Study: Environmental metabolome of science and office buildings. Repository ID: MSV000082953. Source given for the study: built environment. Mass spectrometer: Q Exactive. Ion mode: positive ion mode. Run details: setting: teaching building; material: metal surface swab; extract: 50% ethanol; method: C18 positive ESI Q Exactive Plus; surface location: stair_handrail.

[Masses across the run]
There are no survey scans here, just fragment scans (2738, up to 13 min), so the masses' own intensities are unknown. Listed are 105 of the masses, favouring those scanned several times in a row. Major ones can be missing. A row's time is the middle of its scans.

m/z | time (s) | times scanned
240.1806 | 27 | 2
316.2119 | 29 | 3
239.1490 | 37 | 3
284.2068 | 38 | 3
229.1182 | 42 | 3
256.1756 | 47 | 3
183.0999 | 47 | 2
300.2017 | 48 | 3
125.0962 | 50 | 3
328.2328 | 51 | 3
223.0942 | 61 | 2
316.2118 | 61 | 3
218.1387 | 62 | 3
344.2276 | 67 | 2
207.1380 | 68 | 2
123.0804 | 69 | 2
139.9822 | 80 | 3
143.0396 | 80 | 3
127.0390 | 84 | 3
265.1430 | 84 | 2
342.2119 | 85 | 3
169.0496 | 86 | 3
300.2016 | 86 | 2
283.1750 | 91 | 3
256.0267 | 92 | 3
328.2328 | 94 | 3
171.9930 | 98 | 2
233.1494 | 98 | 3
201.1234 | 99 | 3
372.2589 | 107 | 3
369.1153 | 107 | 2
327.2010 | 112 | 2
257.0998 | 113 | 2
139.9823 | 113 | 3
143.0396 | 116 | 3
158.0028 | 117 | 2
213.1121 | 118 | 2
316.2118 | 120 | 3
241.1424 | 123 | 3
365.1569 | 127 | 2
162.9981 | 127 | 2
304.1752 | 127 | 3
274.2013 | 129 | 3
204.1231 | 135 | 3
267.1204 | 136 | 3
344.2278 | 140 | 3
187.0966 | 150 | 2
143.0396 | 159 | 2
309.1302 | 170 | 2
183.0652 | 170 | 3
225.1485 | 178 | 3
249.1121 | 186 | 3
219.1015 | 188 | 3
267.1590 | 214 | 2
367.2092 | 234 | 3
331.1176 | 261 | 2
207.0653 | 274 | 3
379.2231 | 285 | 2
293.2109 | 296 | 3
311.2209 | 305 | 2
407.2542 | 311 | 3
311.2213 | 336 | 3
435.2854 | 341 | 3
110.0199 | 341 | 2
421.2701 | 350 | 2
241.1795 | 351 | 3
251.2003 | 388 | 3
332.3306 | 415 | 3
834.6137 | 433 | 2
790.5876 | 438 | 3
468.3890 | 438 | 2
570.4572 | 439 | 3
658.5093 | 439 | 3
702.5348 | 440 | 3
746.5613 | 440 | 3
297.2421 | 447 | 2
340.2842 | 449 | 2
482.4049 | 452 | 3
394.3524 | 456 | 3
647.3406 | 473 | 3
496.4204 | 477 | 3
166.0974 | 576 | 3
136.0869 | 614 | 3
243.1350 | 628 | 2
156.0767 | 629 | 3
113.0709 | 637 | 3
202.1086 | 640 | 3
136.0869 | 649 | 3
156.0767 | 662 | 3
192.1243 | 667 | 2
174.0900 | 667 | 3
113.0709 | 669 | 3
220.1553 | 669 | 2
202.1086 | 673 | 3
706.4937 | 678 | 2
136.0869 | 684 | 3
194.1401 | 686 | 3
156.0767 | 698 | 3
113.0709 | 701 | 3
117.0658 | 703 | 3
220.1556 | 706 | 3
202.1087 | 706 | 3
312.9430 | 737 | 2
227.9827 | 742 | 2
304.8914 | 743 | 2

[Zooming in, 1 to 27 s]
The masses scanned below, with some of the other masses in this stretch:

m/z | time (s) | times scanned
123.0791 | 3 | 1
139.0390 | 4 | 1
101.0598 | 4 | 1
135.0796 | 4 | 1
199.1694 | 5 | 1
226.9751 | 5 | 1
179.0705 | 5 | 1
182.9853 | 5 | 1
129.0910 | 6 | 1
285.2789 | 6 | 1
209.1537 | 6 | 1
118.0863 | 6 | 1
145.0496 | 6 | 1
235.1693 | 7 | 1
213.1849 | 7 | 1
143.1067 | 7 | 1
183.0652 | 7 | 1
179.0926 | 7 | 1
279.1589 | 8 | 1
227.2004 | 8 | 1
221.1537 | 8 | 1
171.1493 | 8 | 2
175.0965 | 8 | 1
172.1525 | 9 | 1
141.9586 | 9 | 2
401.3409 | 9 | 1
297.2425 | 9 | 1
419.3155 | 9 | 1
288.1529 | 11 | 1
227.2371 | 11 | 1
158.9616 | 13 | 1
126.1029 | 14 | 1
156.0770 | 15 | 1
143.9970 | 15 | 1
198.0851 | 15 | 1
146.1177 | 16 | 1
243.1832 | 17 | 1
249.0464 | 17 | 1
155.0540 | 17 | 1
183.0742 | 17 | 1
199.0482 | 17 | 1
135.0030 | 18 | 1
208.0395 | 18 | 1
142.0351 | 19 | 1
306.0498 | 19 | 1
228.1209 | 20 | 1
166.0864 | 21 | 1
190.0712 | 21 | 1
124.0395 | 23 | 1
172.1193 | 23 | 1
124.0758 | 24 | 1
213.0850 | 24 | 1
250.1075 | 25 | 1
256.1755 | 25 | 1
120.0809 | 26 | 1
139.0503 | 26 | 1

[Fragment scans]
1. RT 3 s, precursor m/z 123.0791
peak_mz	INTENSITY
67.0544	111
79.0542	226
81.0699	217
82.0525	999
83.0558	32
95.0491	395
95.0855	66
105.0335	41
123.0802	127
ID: The ion is C8H11O+.

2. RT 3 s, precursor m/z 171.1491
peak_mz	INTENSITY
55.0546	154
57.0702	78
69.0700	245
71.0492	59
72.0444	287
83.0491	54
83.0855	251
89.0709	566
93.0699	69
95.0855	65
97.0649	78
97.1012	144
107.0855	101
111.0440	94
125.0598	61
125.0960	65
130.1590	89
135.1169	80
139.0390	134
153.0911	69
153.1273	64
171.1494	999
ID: C9H19N2O+; most likely C9H18N2O as [M+H]+. No structure assigned. A better scan would help confirm this. (p = 0.79).
Peaks: 171.1494 precursor; 125.0960 C8H13O+ (CH6N2 lost); 107.0855 C8H11+; 97.1012 C7H13+ (C2H6N2O lost); 97.0649 C6H9O+ (C3H10N2 lost); 95.0855 C7H11+ (C2H8N2O lost); 93.0699 C7H9+; 89.0709 C3H9N2O+ (C6H10 lost); 83.0855 C6H11+ (C3H8N2O lost); 83.0491 C5H7O+ (C4H12N2 lost); 72.0444 C3H6NO+ (C6H13N lost); 71.0492 C4H7O+; 69.0700 C5H9+; 57.0702 C4H9+; 55.0546 C4H7+

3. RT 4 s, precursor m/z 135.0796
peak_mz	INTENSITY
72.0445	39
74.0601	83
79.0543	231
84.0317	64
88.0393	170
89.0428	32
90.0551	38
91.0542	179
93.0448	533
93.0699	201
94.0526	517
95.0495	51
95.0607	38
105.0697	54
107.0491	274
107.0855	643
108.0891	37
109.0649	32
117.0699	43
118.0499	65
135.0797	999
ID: Neutral losses: CO to 107.0855, C2H4 to 107.0491, C2H2O to 93.0699. Small ions: 117.0699 C9H9+, 107.0855 C8H11+, 107.0491 C7H7O+, 105.0697 C8H9+, 95.0607 C5H7N2+, 95.0495 C6H7O+, 93.0699 C7H9+, 93.0448 C5H5N2+, 91.0542 C7H7+, 79.0543 C6H7+. Commonly read as 91.0542 (benzyl or tropylium), though other structures fit. Formula: undetermined. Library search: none.

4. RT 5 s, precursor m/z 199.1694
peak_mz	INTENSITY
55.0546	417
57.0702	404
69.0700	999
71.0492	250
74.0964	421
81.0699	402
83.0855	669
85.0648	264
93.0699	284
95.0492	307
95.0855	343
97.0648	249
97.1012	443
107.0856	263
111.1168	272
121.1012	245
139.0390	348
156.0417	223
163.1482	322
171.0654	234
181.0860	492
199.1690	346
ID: C12H23O2+; most likely C12H22O2 as [M+H]+. No structure assigned. (p = 0.87).
Peaks: 199.1690 precursor; 163.1482 C12H19+ (2 H2O lost); 121.1012 C9H13+; 111.1168 C8H15+ (C4H8O2 lost); 107.0856 C8H11+; 97.1012 C7H13+; 97.0648 C6H9O+; 95.0855 C7H11+; 95.0492 C6H7O+; 93.0699 C7H9+; 85.0648 C5H9O+; 83.0855 C6H11+; 81.0699 C6H9+; 71.0492 C4H7O+; 69.0700 C5H9+; 57.0702 C4H9+; 55.0546 C4H7+

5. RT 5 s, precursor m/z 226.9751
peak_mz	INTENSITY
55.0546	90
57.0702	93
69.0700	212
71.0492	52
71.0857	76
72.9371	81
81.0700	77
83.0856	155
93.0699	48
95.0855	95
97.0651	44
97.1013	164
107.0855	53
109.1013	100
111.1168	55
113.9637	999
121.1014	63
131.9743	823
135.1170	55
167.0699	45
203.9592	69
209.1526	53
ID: Reads as iron adduct ion (FeC6H7N2O4+). (p = 0.68)

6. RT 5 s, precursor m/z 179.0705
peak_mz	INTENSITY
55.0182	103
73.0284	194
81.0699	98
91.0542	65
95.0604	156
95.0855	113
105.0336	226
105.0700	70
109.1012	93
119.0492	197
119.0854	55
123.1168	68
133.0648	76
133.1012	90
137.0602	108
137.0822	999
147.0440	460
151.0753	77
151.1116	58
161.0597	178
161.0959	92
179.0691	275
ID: The ion is C10H11O3+. (p = 1.00).
Peaks: 179.0691 precursor; 161.0597 C10H9O2+ (H2O lost); 151.0753 C9H11O2+ (CO lost); 147.0440 C9H7O2+ (CH4O lost); 137.0602 C8H9O2+ (C2H2O lost); 133.0648 C9H9O+ (CH2O2 lost); 119.0492 C8H7O+ (C2H4O2 lost); 105.0700 C8H9+ (C2H2O3 lost); 105.0336 C7H5O+ (C3H6O2 lost); 95.0855 C7H11+ (C3O3 lost); 91.0542 C7H7+ (C3H4O3 lost); 81.0699 C6H9+ (C4H2O3 lost); 73.0284 C3H5O2+; 55.0182 C3H3O+

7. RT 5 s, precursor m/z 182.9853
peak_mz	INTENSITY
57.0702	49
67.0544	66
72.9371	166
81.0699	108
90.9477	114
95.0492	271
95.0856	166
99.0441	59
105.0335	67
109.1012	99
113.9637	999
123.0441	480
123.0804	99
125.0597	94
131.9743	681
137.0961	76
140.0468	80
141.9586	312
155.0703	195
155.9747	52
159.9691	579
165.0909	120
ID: Reads as iron adduct ion (FeC5H7N2O2+). (p = 0.88)

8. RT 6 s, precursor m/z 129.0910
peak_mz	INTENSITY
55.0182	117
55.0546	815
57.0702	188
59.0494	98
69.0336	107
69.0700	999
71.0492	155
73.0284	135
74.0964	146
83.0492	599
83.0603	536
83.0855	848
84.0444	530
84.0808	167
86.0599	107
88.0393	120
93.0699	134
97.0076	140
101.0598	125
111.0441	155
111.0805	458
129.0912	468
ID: Neutral losses: H2O to 111.0805, CH2O2 to 83.0855, C2H6O to 83.0492, C2H4O2 to 69.0700. Small ions: 111.0805 C7H11O+, 101.0598 C5H9O2+, 86.0599 C4H8NO+, 84.0808 C5H10N+, 84.0444 C4H6NO+, 83.0855 C6H11+, 83.0603 C4H7N2+, 83.0492 C5H7O+, 73.0284 C3H5O2+, 71.0492 C4H7O+, 69.0700 C5H9+, 69.0336 C4H5O+, 59.0494 C3H7O+, 57.0702 C4H9+, 55.0546 C4H7+, 55.0182 C3H3O+. Commonly read as 84.0808 (lysine or pipecolate immonium), 84.0444 (glutamate or glutamine fragment), though other structures fit. Formula: undetermined. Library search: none.

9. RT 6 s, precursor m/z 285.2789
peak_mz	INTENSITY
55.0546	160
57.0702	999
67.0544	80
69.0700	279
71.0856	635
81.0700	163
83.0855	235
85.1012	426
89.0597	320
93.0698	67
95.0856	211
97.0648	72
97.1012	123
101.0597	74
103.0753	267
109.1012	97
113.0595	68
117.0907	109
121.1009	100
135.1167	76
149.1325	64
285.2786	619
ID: A weak lead: FA 16:0 ethyl ester, C18H36O2, [M+H]+. (p = 0.53).
Peaks: 285.2786 precursor; 149.1325 C11H17+; 135.1167 C10H15+; 121.1009 C9H13+; 117.0907 C6H13O2+; 109.1012 C8H13+; 103.0753 C5H11O2+; 101.0597 C5H9O2+; 97.1012 C7H13+; 97.0648 C6H9O+; 95.0856 C7H11+; 93.0698 C7H9+; 85.1012 C6H13+; 83.0855 C6H11+; 81.0700 C6H9+; 71.0856 C5H11+; 69.0700 C5H9+; 67.0544 C5H7+; 57.0702 C4H9+; 55.0546 C4H7+

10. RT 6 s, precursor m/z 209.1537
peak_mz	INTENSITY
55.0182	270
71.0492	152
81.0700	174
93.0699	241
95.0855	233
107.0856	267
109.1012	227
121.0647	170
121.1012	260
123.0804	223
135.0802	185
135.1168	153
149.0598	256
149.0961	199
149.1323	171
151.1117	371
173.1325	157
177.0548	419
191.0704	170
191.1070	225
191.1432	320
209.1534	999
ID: C13H21O2+; most likely C13H20O2 as [M+H]+. No structure assigned. (p = 0.83).
Peaks: 209.1534 precursor; 191.1432 C13H19O+ (H2O lost); 173.1325 C13H17+ (2 H2O lost); 151.1117 C10H15O+ (C3H6O lost); 149.1323 C11H17+ (C2H4O2 lost); 149.0961 C10H13O+ (C3H8O lost); 135.1168 C10H15+ (C3H6O2 lost); 135.0802 C9H11O+ (C4H10O lost); 123.0804 C8H11O+ (C5H10O lost); 121.1012 C9H13+ (C4H8O2 lost); 121.0647 C8H9O+ (C5H12O lost); 109.1012 C8H13+; 107.0856 C8H11+; 95.0855 C7H11+; 93.0699 C7H9+; 81.0700 C6H9+; 71.0492 C4H7O+; 55.0182 C3H3O+

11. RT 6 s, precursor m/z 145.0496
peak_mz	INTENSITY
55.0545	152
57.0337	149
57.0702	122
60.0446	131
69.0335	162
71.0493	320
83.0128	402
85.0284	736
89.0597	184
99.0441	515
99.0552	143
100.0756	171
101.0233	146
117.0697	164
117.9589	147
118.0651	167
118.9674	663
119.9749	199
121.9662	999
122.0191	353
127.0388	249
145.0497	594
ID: The ion is C6H9O4+.

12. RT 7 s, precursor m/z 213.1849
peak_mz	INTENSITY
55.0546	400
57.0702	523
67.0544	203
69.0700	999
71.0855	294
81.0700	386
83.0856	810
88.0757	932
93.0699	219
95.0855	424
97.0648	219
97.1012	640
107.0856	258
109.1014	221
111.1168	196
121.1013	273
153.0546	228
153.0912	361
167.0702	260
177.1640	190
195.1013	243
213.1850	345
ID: C13H25O2+; most likely C13H24O2 as [M+H]+. No structure assigned. (p = 0.78).
Peaks: 213.1850 precursor; 177.1640 C13H21+ (2 H2O lost); 111.1168 C8H15+; 109.1014 C8H13+; 107.0856 C8H11+; 97.1012 C7H13+; 97.0648 C6H9O+; 95.0855 C7H11+; 93.0699 C7H9+; 83.0856 C6H11+; 81.0700 C6H9+; 71.0855 C5H11+; 69.0700 C5H9+; 67.0544 C5H7+; 57.0702 C4H9+; 55.0546 C4H7+

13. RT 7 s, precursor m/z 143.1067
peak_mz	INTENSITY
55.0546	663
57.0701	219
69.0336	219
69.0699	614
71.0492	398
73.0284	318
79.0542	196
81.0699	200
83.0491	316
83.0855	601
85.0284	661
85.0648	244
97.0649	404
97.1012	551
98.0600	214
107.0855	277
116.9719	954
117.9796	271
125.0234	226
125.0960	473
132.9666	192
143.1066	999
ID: C8H15O2+; most likely C8H14O2 as [M+H]+. No structure assigned. (p = 0.76).
Peaks: 143.1066 precursor; 125.0960 C8H13O+ (H2O lost); 107.0855 C8H11+ (2 H2O lost); 97.1012 C7H13+ (CH2O2 lost); 97.0649 C6H9O+ (C2H6O lost); 85.0648 C5H9O+ (C3H6O lost); 85.0284 C4H5O2+ (C4H10 lost); 83.0855 C6H11+ (C2H4O2 lost); 83.0491 C5H7O+ (C3H8O lost); 81.0699 C6H9+ (C2H6O2 lost); 79.0542 C6H7+; 73.0284 C3H5O2+ (C5H10 lost); 71.0492 C4H7O+ (C4H8O lost); 69.0699 C5H9+ (C3H6O2 lost); 69.0336 C4H5O+ (C4H10O lost); 57.0701 C4H9+ (C4H6O2 lost); 55.0546 C4H7+ (C4H8O2 lost)

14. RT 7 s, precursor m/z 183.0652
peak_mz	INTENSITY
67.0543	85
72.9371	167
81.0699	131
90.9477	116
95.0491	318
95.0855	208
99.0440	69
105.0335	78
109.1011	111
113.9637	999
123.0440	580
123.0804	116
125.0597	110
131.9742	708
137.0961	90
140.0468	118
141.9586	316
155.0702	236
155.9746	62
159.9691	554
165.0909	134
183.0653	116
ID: C9H11O4+; most likely C9H10O4 as [M+H]+. No structure assigned. Some main peaks are unassigned, so the spectrum may be mixed.

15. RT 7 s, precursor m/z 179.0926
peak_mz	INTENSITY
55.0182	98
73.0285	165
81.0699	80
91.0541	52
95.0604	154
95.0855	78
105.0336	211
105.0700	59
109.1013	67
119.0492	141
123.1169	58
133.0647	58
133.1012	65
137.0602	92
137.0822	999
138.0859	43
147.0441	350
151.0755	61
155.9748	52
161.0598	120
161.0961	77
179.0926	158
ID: C8H11N4O+; most likely C8H10N4O as [M+H]+. No structure assigned. A better scan would help confirm this. (p = 0.77).
Peaks: 179.0926 precursor; 137.0822 C6H9N4+ (C2H2O lost); 95.0604 C5H7N2+ (C3H4N2O lost); 81.0699 C6H9+ (C2H2N4O lost); 55.0182 C3H3O+

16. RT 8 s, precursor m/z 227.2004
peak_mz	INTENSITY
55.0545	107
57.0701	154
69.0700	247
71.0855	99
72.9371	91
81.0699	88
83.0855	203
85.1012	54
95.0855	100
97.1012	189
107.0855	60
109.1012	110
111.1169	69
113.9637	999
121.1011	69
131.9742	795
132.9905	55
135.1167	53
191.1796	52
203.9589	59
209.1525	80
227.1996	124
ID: C14H27O2+; most likely C14H26O2 as [M+H]+. No structure assigned. Some main peaks are unassigned, so the spectrum may be mixed.

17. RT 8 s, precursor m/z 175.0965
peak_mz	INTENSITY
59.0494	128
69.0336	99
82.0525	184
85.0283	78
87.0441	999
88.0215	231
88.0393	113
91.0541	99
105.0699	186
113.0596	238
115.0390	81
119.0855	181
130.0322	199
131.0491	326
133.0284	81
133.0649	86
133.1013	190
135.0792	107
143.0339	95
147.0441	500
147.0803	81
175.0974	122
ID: The ion is C8H15O4+. A better scan would help confirm this.

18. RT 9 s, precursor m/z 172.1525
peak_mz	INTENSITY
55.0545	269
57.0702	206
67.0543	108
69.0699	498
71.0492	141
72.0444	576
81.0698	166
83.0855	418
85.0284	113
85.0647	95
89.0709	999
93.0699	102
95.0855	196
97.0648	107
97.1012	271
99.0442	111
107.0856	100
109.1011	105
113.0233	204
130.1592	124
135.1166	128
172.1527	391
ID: C9H19N2O+; most likely C9H18N2O as [M+H]+. No structure assigned. The selected precursor is its M+1 isotope peak. (p = 0.77)

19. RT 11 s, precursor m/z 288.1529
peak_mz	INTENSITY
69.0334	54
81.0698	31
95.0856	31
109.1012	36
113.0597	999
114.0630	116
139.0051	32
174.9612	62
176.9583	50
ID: Small ions: 69.0334 C4H5O+. Formula: undetermined. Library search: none.

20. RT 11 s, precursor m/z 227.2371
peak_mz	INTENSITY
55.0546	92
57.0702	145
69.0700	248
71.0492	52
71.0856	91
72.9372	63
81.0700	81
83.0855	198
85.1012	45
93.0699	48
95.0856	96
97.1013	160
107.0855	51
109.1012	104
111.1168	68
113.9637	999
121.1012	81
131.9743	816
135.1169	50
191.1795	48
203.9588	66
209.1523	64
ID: C15H31O+; most likely C15H30O as [M+H]+. No structure assigned. Some main peaks are unassigned, so the spectrum may be mixed.

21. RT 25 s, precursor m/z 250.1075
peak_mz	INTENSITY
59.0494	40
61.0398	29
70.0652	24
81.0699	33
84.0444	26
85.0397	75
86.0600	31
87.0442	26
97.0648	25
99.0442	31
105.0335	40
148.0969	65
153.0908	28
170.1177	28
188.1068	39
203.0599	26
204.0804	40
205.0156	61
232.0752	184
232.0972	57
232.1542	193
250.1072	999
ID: Best ion formula, uncertain: C13H16NO4+. This ion alone may not settle the call.

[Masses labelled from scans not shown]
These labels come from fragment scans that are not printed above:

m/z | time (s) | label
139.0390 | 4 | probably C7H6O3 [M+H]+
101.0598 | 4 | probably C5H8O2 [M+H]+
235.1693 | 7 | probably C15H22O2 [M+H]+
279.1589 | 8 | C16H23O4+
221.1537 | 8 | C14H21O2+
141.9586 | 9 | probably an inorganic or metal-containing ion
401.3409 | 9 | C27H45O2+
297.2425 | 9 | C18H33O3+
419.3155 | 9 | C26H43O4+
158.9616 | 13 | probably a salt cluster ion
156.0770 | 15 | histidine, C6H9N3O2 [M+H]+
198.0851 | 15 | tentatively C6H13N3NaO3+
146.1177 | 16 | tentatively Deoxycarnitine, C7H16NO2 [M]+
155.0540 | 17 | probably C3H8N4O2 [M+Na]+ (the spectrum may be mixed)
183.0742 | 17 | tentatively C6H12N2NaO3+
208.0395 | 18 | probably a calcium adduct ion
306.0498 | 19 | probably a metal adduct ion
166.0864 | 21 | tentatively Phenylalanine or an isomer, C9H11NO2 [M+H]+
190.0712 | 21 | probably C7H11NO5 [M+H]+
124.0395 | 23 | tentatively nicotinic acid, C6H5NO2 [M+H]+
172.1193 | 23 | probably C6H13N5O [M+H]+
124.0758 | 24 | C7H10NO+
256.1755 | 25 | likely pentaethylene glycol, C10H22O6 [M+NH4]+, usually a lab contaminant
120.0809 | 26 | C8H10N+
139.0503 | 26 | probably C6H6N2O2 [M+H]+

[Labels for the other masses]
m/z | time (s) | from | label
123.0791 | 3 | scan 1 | probably C8H11O+
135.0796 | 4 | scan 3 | unknown
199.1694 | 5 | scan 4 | probably C12H22O2 [M+H]+
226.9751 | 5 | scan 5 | probably an iron adduct ion
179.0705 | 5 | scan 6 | C10H11O3+
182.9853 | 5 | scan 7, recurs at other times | probably an iron adduct ion (perhaps background, or a peak's tail)
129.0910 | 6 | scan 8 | unknown
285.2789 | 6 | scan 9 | tentatively FA 16:0 ethyl ester, C18H36O2 [M+H]+
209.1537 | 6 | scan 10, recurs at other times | probably C13H20O2 [M+H]+ (perhaps background, or a peak's tail)
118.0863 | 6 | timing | probably [M+NH4]+ of the molecule that gives 101.0598 (C5H8O2)
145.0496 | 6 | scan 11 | probably C6H9O4+
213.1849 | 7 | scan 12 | probably C13H24O2 [M+H]+
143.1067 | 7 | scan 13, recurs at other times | probably C8H14O2 [M+H]+ (perhaps background, or a peak's tail)
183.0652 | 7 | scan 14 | probably C9H10O4 [M+H]+ (the spectrum may be mixed)
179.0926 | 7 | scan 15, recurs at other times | probably C8H10N4O [M+H]+ (perhaps background, or a peak's tail)
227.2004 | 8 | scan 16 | probably C14H26O2 [M+H]+ (the spectrum may be mixed)
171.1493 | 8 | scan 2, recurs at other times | probably C9H18N2O [M+H]+ (perhaps background, or a peak's tail)
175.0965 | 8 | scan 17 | probably C8H15O4+
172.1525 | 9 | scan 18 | perhaps an isotope peak of C9H19N2O+
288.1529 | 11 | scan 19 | unknown
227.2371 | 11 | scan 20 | probably C15H30O [M+H]+ (the spectrum may be mixed)
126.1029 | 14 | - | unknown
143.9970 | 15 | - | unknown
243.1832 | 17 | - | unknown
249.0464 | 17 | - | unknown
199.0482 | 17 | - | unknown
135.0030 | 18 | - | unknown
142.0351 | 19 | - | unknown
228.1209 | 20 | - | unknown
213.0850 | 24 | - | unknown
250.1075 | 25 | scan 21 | tentatively C13H16NO4+

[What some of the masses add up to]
- At 4 s, 2 masses probably come from one molecule, C5H8O2: 101.0598 [M+H]+ and 118.0863 [M+NH4]+.